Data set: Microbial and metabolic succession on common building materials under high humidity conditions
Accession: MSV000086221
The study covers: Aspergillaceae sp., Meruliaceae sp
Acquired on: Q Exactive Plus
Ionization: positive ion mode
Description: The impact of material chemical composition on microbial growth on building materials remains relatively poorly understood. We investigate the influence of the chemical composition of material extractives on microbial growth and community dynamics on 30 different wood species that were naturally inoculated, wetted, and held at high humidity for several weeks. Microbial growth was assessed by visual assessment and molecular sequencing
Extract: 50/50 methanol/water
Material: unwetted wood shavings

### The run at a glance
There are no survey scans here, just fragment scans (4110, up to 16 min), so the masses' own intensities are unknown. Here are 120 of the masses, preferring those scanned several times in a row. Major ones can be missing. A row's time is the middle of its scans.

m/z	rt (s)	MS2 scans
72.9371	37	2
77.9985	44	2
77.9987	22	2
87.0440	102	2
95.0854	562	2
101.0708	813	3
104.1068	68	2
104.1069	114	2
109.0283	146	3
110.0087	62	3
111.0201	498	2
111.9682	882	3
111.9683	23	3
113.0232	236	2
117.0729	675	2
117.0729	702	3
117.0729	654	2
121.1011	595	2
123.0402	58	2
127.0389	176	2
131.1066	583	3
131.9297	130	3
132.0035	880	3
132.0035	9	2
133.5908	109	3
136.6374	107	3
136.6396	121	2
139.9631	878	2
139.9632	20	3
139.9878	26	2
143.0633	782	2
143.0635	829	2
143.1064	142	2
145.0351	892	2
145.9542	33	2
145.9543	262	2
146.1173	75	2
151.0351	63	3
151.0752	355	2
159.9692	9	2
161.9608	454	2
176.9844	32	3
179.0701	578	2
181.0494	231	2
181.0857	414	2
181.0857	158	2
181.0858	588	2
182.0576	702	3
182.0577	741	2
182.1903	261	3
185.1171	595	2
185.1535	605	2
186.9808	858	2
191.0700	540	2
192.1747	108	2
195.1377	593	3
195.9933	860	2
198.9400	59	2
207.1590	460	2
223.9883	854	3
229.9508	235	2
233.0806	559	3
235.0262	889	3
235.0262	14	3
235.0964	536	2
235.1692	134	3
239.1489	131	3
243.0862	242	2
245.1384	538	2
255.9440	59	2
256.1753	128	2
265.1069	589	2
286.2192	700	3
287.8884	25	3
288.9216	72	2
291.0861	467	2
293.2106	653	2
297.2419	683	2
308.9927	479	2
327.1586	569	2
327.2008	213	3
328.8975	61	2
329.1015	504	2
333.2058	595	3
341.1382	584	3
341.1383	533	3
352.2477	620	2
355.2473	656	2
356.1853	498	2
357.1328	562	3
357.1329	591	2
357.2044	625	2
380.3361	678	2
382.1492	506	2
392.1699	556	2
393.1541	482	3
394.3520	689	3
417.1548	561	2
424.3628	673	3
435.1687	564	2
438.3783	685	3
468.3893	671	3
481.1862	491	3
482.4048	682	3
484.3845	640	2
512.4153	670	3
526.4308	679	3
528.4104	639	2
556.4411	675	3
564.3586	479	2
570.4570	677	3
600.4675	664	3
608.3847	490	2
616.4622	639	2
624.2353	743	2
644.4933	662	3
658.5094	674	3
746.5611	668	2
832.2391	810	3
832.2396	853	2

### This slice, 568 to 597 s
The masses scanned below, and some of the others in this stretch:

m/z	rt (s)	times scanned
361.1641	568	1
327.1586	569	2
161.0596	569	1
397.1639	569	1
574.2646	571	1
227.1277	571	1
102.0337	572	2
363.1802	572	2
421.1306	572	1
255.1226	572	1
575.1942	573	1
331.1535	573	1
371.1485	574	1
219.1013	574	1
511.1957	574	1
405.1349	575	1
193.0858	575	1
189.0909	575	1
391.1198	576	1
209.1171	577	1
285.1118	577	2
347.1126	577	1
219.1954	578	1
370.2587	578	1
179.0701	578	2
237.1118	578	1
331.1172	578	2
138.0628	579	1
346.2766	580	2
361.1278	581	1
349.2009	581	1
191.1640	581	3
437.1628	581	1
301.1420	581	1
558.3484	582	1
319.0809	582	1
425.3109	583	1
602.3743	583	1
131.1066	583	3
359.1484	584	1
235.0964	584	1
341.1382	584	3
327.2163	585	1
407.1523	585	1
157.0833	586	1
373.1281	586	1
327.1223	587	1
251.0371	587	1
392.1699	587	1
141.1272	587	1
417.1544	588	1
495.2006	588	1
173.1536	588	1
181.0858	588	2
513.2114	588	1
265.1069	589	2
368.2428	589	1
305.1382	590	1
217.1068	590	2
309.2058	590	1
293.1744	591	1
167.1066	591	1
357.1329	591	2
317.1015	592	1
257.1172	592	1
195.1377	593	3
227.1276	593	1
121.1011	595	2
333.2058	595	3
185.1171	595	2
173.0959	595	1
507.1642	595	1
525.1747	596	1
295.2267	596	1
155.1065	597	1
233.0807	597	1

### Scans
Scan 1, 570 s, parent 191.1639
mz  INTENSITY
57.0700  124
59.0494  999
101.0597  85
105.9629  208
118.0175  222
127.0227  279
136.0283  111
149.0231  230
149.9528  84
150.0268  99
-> Likely formula C10H22O3 ([M+H]+, ion C10H23O3+). (p = 0.89).
Peaks:
m/z 101.0597 C5H9O2+
m/z 59.0494 C3H7O+
m/z 57.0700 C4H9+
Ranked candidates for C10H22O3 [M+H]+:
0.20 1-(1-butoxypropan-2-yloxy)propan-2-ol, CCCCOCC(C)OCC(C)O
0.04 2-(2-butoxypropoxy)propan-1-ol, CCCCOC(C)COC(C)CO
0.76 none of these

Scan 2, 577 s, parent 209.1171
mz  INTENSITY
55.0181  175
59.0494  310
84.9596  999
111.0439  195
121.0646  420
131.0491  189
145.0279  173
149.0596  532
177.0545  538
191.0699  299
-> Composition C12H17O3+; not identified further. Possibly formed in the source. (p = 0.99).
Peaks:
m/z 149.0596 C9H9O2+ (loss of C3H8O)
m/z 131.0491 C9H7O+
m/z 121.0646 C8H9O+ (loss of C4H8O2)
m/z 111.0439 C6H7O2+ (loss of C6H10O)
m/z 59.0494 C3H7O+
m/z 55.0181 C3H3O+

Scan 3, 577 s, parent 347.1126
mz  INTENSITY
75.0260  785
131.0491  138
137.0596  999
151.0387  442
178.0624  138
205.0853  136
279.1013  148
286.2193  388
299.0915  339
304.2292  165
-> Likely formula C18H18O7 ([M+H]+, ion C18H19O7+). (p = 0.77).
Peaks:
m/z 299.0915 C17H15O5+ (loss of CH4O2)
m/z 205.0853 C12H13O3+
m/z 178.0624 C10H10O3+•
m/z 151.0387 C8H7O3+
m/z 137.0596 C8H9O2+
m/z 131.0491 C9H7O+

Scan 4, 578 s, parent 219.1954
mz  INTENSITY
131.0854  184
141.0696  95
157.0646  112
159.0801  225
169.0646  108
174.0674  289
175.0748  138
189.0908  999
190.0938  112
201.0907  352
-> Best ion formula, uncertain: C12H27O3+. Some main peaks are unassigned, so the spectrum may be mixed.

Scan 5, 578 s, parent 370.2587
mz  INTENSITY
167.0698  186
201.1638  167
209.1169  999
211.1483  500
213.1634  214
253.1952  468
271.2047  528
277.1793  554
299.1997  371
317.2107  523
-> Likely formula C20H32O5 ([M+NH4]+, ion C20H36NO5+). (p = 0.99).
Peaks:
m/z 317.2107 C20H29O3+ (loss of 2 H2O + NH3)
m/z 299.1997 C20H27O2+
m/z 277.1793 C17H25O3+
m/z 271.2047 C19H27O+
m/z 253.1952 C19H25+
m/z 209.1169 C12H17O3+
m/z 201.1638 C15H21+
m/z 167.0698 C9H11O3+

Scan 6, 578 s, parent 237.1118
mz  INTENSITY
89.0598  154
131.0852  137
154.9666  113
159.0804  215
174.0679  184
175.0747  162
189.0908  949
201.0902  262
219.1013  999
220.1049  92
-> Likely formula C13H16O4 ([M+H]+, ion C13H17O4+). (p = 0.99).
Peaks:
m/z 219.1013 C13H15O3+ (loss of H2O)
m/z 201.0902 C13H13O2+ (loss of 2 H2O)
m/z 189.0908 C12H13O2+ (loss of CH4O2)
m/z 175.0747 C11H11O2+ (loss of C2H6O2)
m/z 174.0679 C11H10O2+•
m/z 159.0804 C11H11O+ (loss of C2H6O3)
m/z 131.0852 C10H11+
m/z 89.0598 C4H9O2+
Ranked candidates for C13H16O4 [M+H]+:
0.18 COc1cc(C2OCC3COCC32)ccc1O
0.14 COc1cc(C23COCC2COC3)ccc1O
0.68 none of these

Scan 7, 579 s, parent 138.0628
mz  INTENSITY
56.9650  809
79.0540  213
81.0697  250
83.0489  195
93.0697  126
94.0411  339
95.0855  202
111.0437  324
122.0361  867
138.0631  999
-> Best ion formula, uncertain: C8H9O2+. What was isolated is the M+1 isotope of that ion. (p = 0.54)

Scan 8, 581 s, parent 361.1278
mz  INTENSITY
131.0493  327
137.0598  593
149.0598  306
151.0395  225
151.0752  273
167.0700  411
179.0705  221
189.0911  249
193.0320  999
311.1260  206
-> Likely formula C19H20O7 ([M+H]+, ion C19H21O7+). (p = 0.75).
Peaks:
m/z 189.0911 C12H13O2+
m/z 179.0705 C10H11O3+
m/z 167.0700 C9H11O3+
m/z 151.0752 C9H11O2+
m/z 151.0395 C8H7O3+
m/z 149.0598 C9H9O2+
m/z 137.0598 C8H9O2+
m/z 131.0493 C9H7O+

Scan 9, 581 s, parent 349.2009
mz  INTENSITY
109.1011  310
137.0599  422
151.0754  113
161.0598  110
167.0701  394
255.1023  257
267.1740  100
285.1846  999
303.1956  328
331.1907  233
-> Likely formula C20H28O5 ([M+H]+, ion C20H29O5+). (p = 0.92).
Peaks:
m/z 331.1907 C20H27O4+ (loss of H2O)
m/z 303.1956 C19H27O3+ (loss of CH2O2)
m/z 285.1846 C19H25O2+ (loss of CH2O2 + H2O)
m/z 267.1740 C19H23O+
m/z 167.0701 C9H11O3+
m/z 161.0598 C10H9O2+
m/z 151.0754 C9H11O2+
m/z 137.0599 C8H9O2+
m/z 109.1011 C8H13+

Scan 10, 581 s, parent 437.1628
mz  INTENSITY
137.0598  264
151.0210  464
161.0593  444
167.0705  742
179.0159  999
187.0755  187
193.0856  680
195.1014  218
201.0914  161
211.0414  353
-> Candidate ion formulas, none certain: C22H29O7S+ 0.63. The first would be C22H28O7S as [M+H]+. Assuming C22H29O7S+: assigned product ions: 211.0414 C10H11O3S+, 201.0914 C13H13O2+, 195.1014 C11H15O3+, 193.0856 C11H13O3+, 187.0755 C12H11O2+, 179.0159 C9H7O2S+, 167.0705 C9H11O3+, 161.0593 C10H9O2+, 151.0210 C8H7OS+, 137.0598 C8H9O2+.

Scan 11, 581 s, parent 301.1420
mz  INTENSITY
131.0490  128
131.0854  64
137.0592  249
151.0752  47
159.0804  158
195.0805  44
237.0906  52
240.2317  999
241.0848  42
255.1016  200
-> Best ion formula, uncertain: C18H21O4+. This scan alone may not settle the call. Some main peaks are unassigned, so the spectrum may be mixed.

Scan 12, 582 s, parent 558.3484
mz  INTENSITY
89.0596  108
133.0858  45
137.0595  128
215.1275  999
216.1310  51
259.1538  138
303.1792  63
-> Likely formula C25H48O12 ([M+NH4]+, ion C25H52NO12+). (p = 0.97).
Peaks:
m/z 303.1792 C15H27O6+
m/z 259.1538 C13H23O5+
m/z 215.1275 C11H19O4+
m/z 137.0595 C8H9O2+
m/z 133.0858 C6H13O3+
m/z 89.0596 C4H9O2+
Ranked candidates for C25H48O12 [M+NH4]+:
0.13 O=C(O)CCCCCCCC(=O)OCCOCCOCCOCCOCCOCCOCCOCCO (in silico)
0.09 O=C(CCCCCCCC(=O)OCCOCCOCCOCCO)OCCOCCOCCOCCO (in silico)
0.78 none of these

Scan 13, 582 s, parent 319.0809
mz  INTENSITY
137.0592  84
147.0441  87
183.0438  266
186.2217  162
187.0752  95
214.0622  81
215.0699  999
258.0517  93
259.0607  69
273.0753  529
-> Likely formula C16H14O7 ([M+H]+, ion C16H15O7+). (p = 0.96).
Peaks:
m/z 273.0753 C15H13O5+ (loss of CH2O2)
m/z 259.0607 C14H11O5+ (loss of C2H4O2)
m/z 215.0699 C13H11O3+
m/z 187.0752 C12H11O2+
m/z 183.0438 C12H7O2+
m/z 147.0441 C9H7O2+
m/z 137.0592 C8H9O2+
Ranked candidates for C16H14O7 [M+H]+:
0.11 COc1cc(C=O)cc(-c2cc(C(=O)O)cc(OC)c2O)c1O (in silico)
0.89 none of these

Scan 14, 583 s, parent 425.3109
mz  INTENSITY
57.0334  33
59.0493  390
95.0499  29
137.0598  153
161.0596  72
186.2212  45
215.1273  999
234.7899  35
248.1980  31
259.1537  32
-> Tentatively PPG (7), CC(O)COC(C)COC(C)COC(C)COC(C)COC(C)COC(C)CO (C21H44O8, [M+H]+). (p = 0.59).
Peaks:
m/z 215.1273 C11H19O4+
m/z 161.0596 C10H9O2+
m/z 137.0598 C8H9O2+
m/z 59.0493 C3H7O+
Ranked candidates for C21H44O8 [M+H]+:
0.59 PPG (7), CC(O)COC(C)COC(C)COC(C)COC(C)COC(C)COC(C)CO
0.41 none of these

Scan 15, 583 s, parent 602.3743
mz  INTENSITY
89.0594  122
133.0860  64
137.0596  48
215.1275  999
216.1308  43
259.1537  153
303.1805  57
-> Likely formula C27H52O13 ([M+NH4]+, ion C27H56NO13+). (p = 0.96).
Peaks:
m/z 303.1805 C15H27O6+
m/z 259.1537 C13H23O5+
m/z 215.1275 C11H19O4+
m/z 137.0596 C8H9O2+
m/z 133.0860 C6H13O3+
m/z 89.0594 C4H9O2+
Ranked candidates for C27H52O13 [M+NH4]+:
0.15 O=C(O)CCCCCCCC(=O)OCCOCCOCCOCCOCCOCCOCCOCCOCCO (in silico)
0.07 O=C(CCCCCCCC(=O)OCCOCCOCCOCCOCCO)OCCOCCOCCOCCO (in silico)
0.78 none of these

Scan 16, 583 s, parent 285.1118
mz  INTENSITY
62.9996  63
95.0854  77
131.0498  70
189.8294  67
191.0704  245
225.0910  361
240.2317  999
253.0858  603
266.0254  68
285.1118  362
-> Best ion formula, uncertain: C17H17O4+. (p = 0.73).
Peaks:
m/z 285.1118 C17H17O4+ precursor
m/z 253.0858 C16H13O3+ (loss of CH4O)
m/z 225.0910 C15H13O2+ (loss of C2H4O2)
m/z 191.0704 C11H11O3+ (loss of C6H6O)
m/z 131.0498 C9H7O+
m/z 95.0854 C7H11+

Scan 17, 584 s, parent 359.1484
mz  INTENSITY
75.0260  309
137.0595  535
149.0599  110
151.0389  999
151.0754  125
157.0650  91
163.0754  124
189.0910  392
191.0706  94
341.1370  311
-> Likely formula C20H22O6 ([M+H]+, ion C20H23O6+). (p = 0.91).
Peaks:
m/z 341.1370 C20H21O5+ (loss of H2O)
m/z 191.0706 C11H11O3+
m/z 189.0910 C12H13O2+
m/z 163.0754 C10H11O2+
m/z 157.0650 C11H9O+
m/z 151.0754 C9H11O2+
m/z 151.0389 C8H7O3+
m/z 149.0599 C9H9O2+
m/z 137.0595 C8H9O2+
Ranked candidates for C20H22O6 [M+H]+:
0.04 COc1cc(C(=O)C2COC(c3ccc(O)c(OC)c3)C2C)ccc1O
0.04 COc1cc(CC2COCC2C(=O)c2ccc(O)c(OC)c2)ccc1O
0.03 pinoresinol, COc1cc(C2OCC3C(c4ccc(O)c(OC)c4)OCC23)ccc1O
0.89 none of these

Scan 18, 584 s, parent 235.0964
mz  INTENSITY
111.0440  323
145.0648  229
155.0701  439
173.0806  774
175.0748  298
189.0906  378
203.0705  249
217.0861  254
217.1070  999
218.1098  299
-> Likely formula C13H14O4 ([M+H]+, ion C13H15O4+). This scan alone may not settle the call. (p = 0.78).
Peaks:
m/z 217.0861 C13H13O3+ (loss of H2O)
m/z 203.0705 C12H11O3+ (loss of CH4O)
m/z 189.0906 C12H13O2+ (loss of CH2O2)
m/z 175.0748 C11H11O2+ (loss of C2H4O2)
m/z 155.0701 C8H11O3+ (loss of C5H4O)
m/z 145.0648 C10H9O+ (loss of C3H6O3)
m/z 111.0440 C6H7O2+

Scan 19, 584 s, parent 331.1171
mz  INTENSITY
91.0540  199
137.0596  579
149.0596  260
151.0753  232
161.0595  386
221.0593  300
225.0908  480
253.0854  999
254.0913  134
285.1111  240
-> Likely formula C18H18O6 ([M+H]+, ion C18H19O6+). (p = 0.95).
Peaks:
m/z 285.1111 C17H17O4+ (loss of CH2O2)
m/z 253.0854 C16H13O3+ (loss of C2H6O3)
m/z 225.0908 C15H13O2+
m/z 221.0593 C15H9O2+
m/z 161.0595 C10H9O2+
m/z 151.0753 C9H11O2+
m/z 149.0596 C9H9O2+
m/z 137.0596 C8H9O2+
m/z 91.0540 C7H7+
Ranked candidates for C18H18O6 [M+H]+:
0.34 Ficusal, COc1cc(C2Oc3c(OC)cc(C=O)cc3C2CO)ccc1O
0.05 COc1cc(O)cc(C2Oc3c(OC)cc(C=O)cc3C2CO)c1
0.05 3,4-bis(4-hydroxy-3-methoxyphenyl)oxolan-2-one, COc1cc(C2COC(=O)C2c2ccc(O)c(OC)c2)ccc1O
0.56 none of these

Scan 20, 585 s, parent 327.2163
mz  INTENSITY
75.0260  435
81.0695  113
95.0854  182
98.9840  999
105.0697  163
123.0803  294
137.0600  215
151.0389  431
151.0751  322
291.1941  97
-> Best ion formula, uncertain: C18H31O5+. This scan alone may not settle the call. (p = 0.77).
Peaks:
m/z 291.1941 C18H27O3+ (loss of 2 H2O)
m/z 151.0751 C9H11O2+
m/z 151.0389 C8H7O3+
m/z 137.0600 C8H9O2+
m/z 123.0803 C8H11O+
m/z 105.0697 C8H9+
m/z 95.0854 C7H11+
m/z 81.0695 C6H9+

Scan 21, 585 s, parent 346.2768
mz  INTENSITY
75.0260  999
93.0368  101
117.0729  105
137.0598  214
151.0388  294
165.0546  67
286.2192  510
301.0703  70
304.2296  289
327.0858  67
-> Neutral losses: C3H6 to 304.2296. Candidate ion formulas, none certain: C19H40NO2S+ 0.10.

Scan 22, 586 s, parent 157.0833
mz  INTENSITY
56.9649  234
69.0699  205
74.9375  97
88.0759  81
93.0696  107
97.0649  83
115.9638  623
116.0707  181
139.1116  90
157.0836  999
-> Best ion formula, uncertain: C6H14NaO3+. This spectrum alone may not be enough to confirm it.

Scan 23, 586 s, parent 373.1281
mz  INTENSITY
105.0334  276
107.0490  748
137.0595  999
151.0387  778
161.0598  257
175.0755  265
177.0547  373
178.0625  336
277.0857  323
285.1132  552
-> Likely formula C20H20O7 ([M+H]+, ion C20H21O7+). (p = 0.92).
Peaks:
m/z 285.1132 C17H17O4+ (loss of C3H4O3)
m/z 277.0857 C18H13O3+
m/z 178.0625 C10H10O3+•
m/z 177.0547 C10H9O3+
m/z 175.0755 C11H11O2+
m/z 161.0598 C10H9O2+
m/z 151.0387 C8H7O3+
m/z 137.0595 C8H9O2+
m/z 107.0490 C7H7O+
m/z 105.0334 C7H5O+
Ranked candidates for C20H20O7 [M+H]+:
0.41 COc1cc(C2OC(=O)C3C(c4ccc(O)c(OC)c4)OCC23)ccc1O
0.05 COc1cc(C2OC(c3ccc(O)c(OC)c3)C3C(=O)OCC23)ccc1O
0.04 COc1cc(C(O)C2C(O)=CC(=O)C2c2ccc(O)c(OC)c2)ccc1O
0.50 none of these

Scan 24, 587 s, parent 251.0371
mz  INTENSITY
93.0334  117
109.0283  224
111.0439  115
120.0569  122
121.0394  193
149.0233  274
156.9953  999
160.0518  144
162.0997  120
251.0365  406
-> Formula C12H10O4S, ion [M+H]+. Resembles Bisphenol S (O=S(=O)(c1ccc(O)cc1)c1ccc(O)cc1) but not peak for peak; possibly an isomer.
Peaks:
m/z 251.0365 C12H11O4S+ precursor
m/z 156.9953 C6H5O3S+ (loss of C6H6O)
m/z 111.0439 C6H7O2+
m/z 109.0283 C6H5O2+
m/z 93.0334 C6H5O+

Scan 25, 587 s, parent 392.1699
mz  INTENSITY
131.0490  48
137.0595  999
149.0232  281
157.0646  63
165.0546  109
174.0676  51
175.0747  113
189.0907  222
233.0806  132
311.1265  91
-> [M+NH4]+ of C20H22O7. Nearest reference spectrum Nortrachelogenin, Oc1ccc(CC2(O)C(=O)OCC2Cc2ccc(O)c(OC)c2)cc1OC; the fit is partial, so an isomer is as likely.
Peaks:
m/z 311.1265 C19H19O4+
m/z 233.0806 C13H13O4+
m/z 189.0907 C12H13O2+
m/z 175.0747 C11H11O2+
m/z 157.0646 C11H9O+
m/z 137.0595 C8H9O2+
m/z 131.0490 C9H7O+

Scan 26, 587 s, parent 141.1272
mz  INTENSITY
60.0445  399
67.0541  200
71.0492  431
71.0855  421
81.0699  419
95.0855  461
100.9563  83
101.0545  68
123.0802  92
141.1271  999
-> Likely formula C9H16O ([M+H]+, ion C9H17O+). (p = 0.92).
Peaks:
m/z 141.1271 C9H17O+ precursor
m/z 95.0855 C7H11+ (loss of C2H6O)
m/z 81.0699 C6H9+ (loss of C3H8O)
m/z 71.0855 C5H11+ (loss of C4H6O)
m/z 71.0492 C4H7O+ (loss of C5H10)
m/z 67.0541 C5H7+ (loss of C4H10O)

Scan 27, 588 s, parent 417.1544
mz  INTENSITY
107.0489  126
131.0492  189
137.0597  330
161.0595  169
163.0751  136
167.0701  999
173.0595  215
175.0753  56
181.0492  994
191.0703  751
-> Composition C22H25O8+; not identified further. (p = 1.00).
Peaks:
m/z 191.0703 C11H11O3+
m/z 181.0492 C9H9O4+
m/z 175.0753 C11H11O2+
m/z 173.0595 C11H9O2+
m/z 167.0701 C9H11O3+
m/z 163.0751 C10H11O2+
m/z 161.0595 C10H9O2+
m/z 137.0597 C8H9O2+
m/z 131.0492 C9H7O+
m/z 107.0489 C7H7O+

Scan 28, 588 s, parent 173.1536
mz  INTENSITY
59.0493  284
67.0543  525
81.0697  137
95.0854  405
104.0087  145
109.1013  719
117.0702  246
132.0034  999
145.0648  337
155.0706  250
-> Likely formula C10H20O2 ([M+H]+, ion C10H21O2+).

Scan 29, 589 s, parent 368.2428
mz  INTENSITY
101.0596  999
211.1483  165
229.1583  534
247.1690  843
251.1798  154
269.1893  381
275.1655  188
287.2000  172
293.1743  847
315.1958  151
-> Likely formula C20H30O5 ([M+NH4]+, ion C20H34NO5+). (p = 0.98).
Peaks:
m/z 315.1958 C20H27O3+ (loss of 2 H2O + NH3)
m/z 293.1743 C17H25O4+ (loss of C3H9NO)
m/z 287.2000 C19H27O2+
m/z 275.1655 C17H23O3+
m/z 269.1893 C19H25O+
m/z 251.1798 C19H23+
m/z 247.1690 C16H23O2+
m/z 101.0596 C5H9O2+
Ranked candidates for C20H30O5 [M+NH4]+:
0.12 CC1C(=O)C23CC(O)C4C(C)(C(=O)O)CCCC4(C)C2(O)CCC1C3
0.07 CC1(C(=O)O)CCCC2(C)C1CCC13OC1C1(C(C)(C)O)OC1CC23
0.81 none of these

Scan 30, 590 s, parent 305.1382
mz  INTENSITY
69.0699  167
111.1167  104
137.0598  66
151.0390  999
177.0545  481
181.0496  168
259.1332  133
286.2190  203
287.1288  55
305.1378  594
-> Likely formula C17H20O5 ([M+H]+, ion C17H21O5+). (p = 0.72).
Peaks:
m/z 305.1378 C17H21O5+ precursor
m/z 287.1288 C17H19O4+ (loss of H2O)
m/z 259.1332 C16H19O3+ (loss of CH2O2)
m/z 181.0496 C9H9O4+
m/z 177.0545 C10H9O3+
m/z 151.0390 C8H7O3+
m/z 137.0598 C8H9O2+
m/z 111.1167 C8H15+
m/z 69.0699 C5H9+

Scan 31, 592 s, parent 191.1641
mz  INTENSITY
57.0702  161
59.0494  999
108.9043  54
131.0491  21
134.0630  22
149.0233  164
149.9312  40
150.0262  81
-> Likely formula C10H22O3 ([M+H]+, ion C10H23O3+). (p = 0.95). Class: Organooxygen compounds.
Peaks:
m/z 59.0494 C3H7O+
m/z 57.0702 C4H9+
Ranked candidates for C10H22O3 [M+H]+:
0.17 1-(1-butoxypropan-2-yloxy)propan-2-ol, CCCCOCC(C)OCC(C)O
0.03 3-(3-butoxypropoxy)propan-1-ol, CCCCOCCCOCCCO (in silico)
0.80 none of these

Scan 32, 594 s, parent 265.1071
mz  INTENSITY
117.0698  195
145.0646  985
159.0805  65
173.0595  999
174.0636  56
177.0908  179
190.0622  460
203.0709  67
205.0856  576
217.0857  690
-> Composition C14H17O5+; not identified further. (p = 1.00).
Peaks:
m/z 217.0857 C13H13O3+ (loss of CH4O2)
m/z 205.0856 C12H13O3+ (loss of C2H4O2)
m/z 203.0709 C12H11O3+ (loss of C2H6O2)
m/z 190.0622 C11H10O3+•
m/z 177.0908 C11H13O2+ (loss of C3H4O3)
m/z 173.0595 C11H9O2+ (loss of C3H8O3)
m/z 159.0805 C11H11O+
m/z 145.0646 C10H9O+
m/z 117.0698 C9H9+

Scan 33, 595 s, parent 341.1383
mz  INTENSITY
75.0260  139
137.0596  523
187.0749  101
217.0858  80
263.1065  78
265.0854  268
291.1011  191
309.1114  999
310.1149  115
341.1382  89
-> Comes out with scan 17, and together they fit one molecule, C20H22O6, as [M+H]+ there and [M+H-H2O]+ here. So this ion is probably C20H21O5+.
Peaks:
m/z 341.1382 C20H21O5+ precursor
m/z 309.1114 C19H17O4+ (loss of CH4O)
m/z 291.1011 C19H15O3+
m/z 265.0854 C17H13O3+ (loss of C3H8O2)
m/z 263.1065 C18H15O2+ (loss of C2H6O3)
m/z 217.0858 C13H13O3+
m/z 187.0749 C12H11O2+
m/z 137.0596 C8H9O2+

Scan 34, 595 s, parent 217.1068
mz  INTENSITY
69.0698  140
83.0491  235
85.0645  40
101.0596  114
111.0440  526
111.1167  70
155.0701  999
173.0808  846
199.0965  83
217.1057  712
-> Composition C10H17O5+; not identified further. (p = 0.93).
Peaks:
m/z 217.1057 C10H17O5+ precursor
m/z 199.0965 C10H15O4+ (loss of H2O)
m/z 173.0808 C8H13O4+ (loss of C2H4O)
m/z 155.0701 C8H11O3+ (loss of C2H6O2)
m/z 111.1167 C8H15+
m/z 111.0440 C6H7O2+
m/z 101.0596 C5H9O2+
m/z 85.0645 C5H9O+
m/z 83.0491 C5H7O+
m/z 69.0698 C5H9+

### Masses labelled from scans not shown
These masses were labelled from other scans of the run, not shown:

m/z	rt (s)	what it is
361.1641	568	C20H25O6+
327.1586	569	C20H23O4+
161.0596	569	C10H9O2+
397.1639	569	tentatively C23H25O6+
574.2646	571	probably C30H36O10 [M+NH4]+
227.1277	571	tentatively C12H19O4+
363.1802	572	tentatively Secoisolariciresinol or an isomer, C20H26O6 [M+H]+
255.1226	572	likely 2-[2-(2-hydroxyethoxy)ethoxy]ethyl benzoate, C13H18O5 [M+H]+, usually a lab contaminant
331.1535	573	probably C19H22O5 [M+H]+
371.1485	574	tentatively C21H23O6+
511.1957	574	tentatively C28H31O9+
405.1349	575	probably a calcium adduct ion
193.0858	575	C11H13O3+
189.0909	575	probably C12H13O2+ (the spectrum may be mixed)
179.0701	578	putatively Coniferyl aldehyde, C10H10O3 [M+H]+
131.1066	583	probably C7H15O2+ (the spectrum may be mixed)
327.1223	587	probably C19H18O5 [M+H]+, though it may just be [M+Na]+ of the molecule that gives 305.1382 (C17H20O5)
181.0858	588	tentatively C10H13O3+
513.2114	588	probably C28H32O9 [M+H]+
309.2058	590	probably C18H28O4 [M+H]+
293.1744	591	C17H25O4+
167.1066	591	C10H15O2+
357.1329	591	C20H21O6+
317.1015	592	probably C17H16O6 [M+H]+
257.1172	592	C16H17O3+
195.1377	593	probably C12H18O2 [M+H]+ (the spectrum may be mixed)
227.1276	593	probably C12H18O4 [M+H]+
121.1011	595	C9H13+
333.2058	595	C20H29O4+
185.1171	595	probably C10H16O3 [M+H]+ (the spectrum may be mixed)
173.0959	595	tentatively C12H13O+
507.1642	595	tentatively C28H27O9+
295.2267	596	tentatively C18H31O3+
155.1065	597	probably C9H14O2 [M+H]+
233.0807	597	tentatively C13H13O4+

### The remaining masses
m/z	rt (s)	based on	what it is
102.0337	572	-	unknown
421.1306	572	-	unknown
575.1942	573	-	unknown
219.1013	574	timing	probably [M+H-H2O]+ of the molecule that gives 237.1118 (C13H16O4)
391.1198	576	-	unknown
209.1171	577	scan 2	C12H17O3+
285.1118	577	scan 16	tentatively C17H17O4+
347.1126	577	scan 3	probably C18H18O7 [M+H]+
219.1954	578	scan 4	tentatively C12H27O3+ (the spectrum may be mixed)
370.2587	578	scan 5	probably C20H32O5 [M+NH4]+
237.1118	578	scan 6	probably C13H16O4 [M+H]+
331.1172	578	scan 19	probably C18H18O6 [M+H]+
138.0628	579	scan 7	perhaps an isotope peak of C8H9O2+
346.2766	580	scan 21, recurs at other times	unknown (perhaps background, or a peak's tail)
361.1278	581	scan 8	probably C19H20O7 [M+H]+
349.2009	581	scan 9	probably C20H28O5 [M+H]+
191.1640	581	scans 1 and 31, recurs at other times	probably C10H22O3 [M+H]+ (perhaps background, or a peak's tail)
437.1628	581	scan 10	unknown
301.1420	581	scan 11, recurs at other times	tentatively C18H21O4+ (the spectrum may be mixed) (perhaps background, or a peak's tail)
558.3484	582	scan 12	probably C25H48O12 [M+NH4]+
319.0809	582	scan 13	probably C16H14O7 [M+H]+
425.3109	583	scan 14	tentatively PPG (7), C21H44O8 [M+H]+, usually a lab contaminant
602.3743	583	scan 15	probably C27H52O13 [M+NH4]+
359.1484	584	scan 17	probably C20H22O6 [M+H]+
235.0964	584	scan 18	probably C13H14O4 [M+H]+
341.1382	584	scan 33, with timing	probably [M+H-H2O]+ of the molecule that gives 359.1484 (C20H22O6)
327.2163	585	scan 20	tentatively C18H31O5+
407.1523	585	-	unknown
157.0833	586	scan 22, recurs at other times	tentatively C6H14NaO3+ (perhaps background, or a peak's tail)
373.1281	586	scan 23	probably C20H20O7 [M+H]+
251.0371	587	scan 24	tentatively Bisphenol S or an isomer, C12H10O4S [M+H]+, usually a lab contaminant
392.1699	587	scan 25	tentatively Nortrachelogenin or an isomer, C20H22O7 [M+NH4]+
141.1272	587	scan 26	probably C9H16O [M+H]+
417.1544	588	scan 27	C22H25O8+
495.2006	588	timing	probably [M+H-H2O]+ of the molecule that gives 513.2114 (C28H32O9)
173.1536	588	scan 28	probably C10H20O2 [M+H]+
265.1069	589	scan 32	C14H17O5+
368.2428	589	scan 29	probably C20H30O5 [M+NH4]+
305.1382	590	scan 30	probably C17H20O5 [M+H]+
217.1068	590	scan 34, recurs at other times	C10H17O5+ (perhaps background, or a peak's tail)
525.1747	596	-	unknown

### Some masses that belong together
- At 578 s, 2 masses probably come from one molecule, C13H16O4: 237.1118 [M+H]+ and 219.1013 [M+H-H2O]+.
- At 584 s, 2 masses probably come from one molecule, C20H22O6: 359.1484 [M+H]+ and 341.1382 [M+H-H2O]+.
- At 588 s, 2 masses probably come from one molecule, C28H32O9: 513.2114 [M+H]+ and 495.2006 [M+H-H2O]+.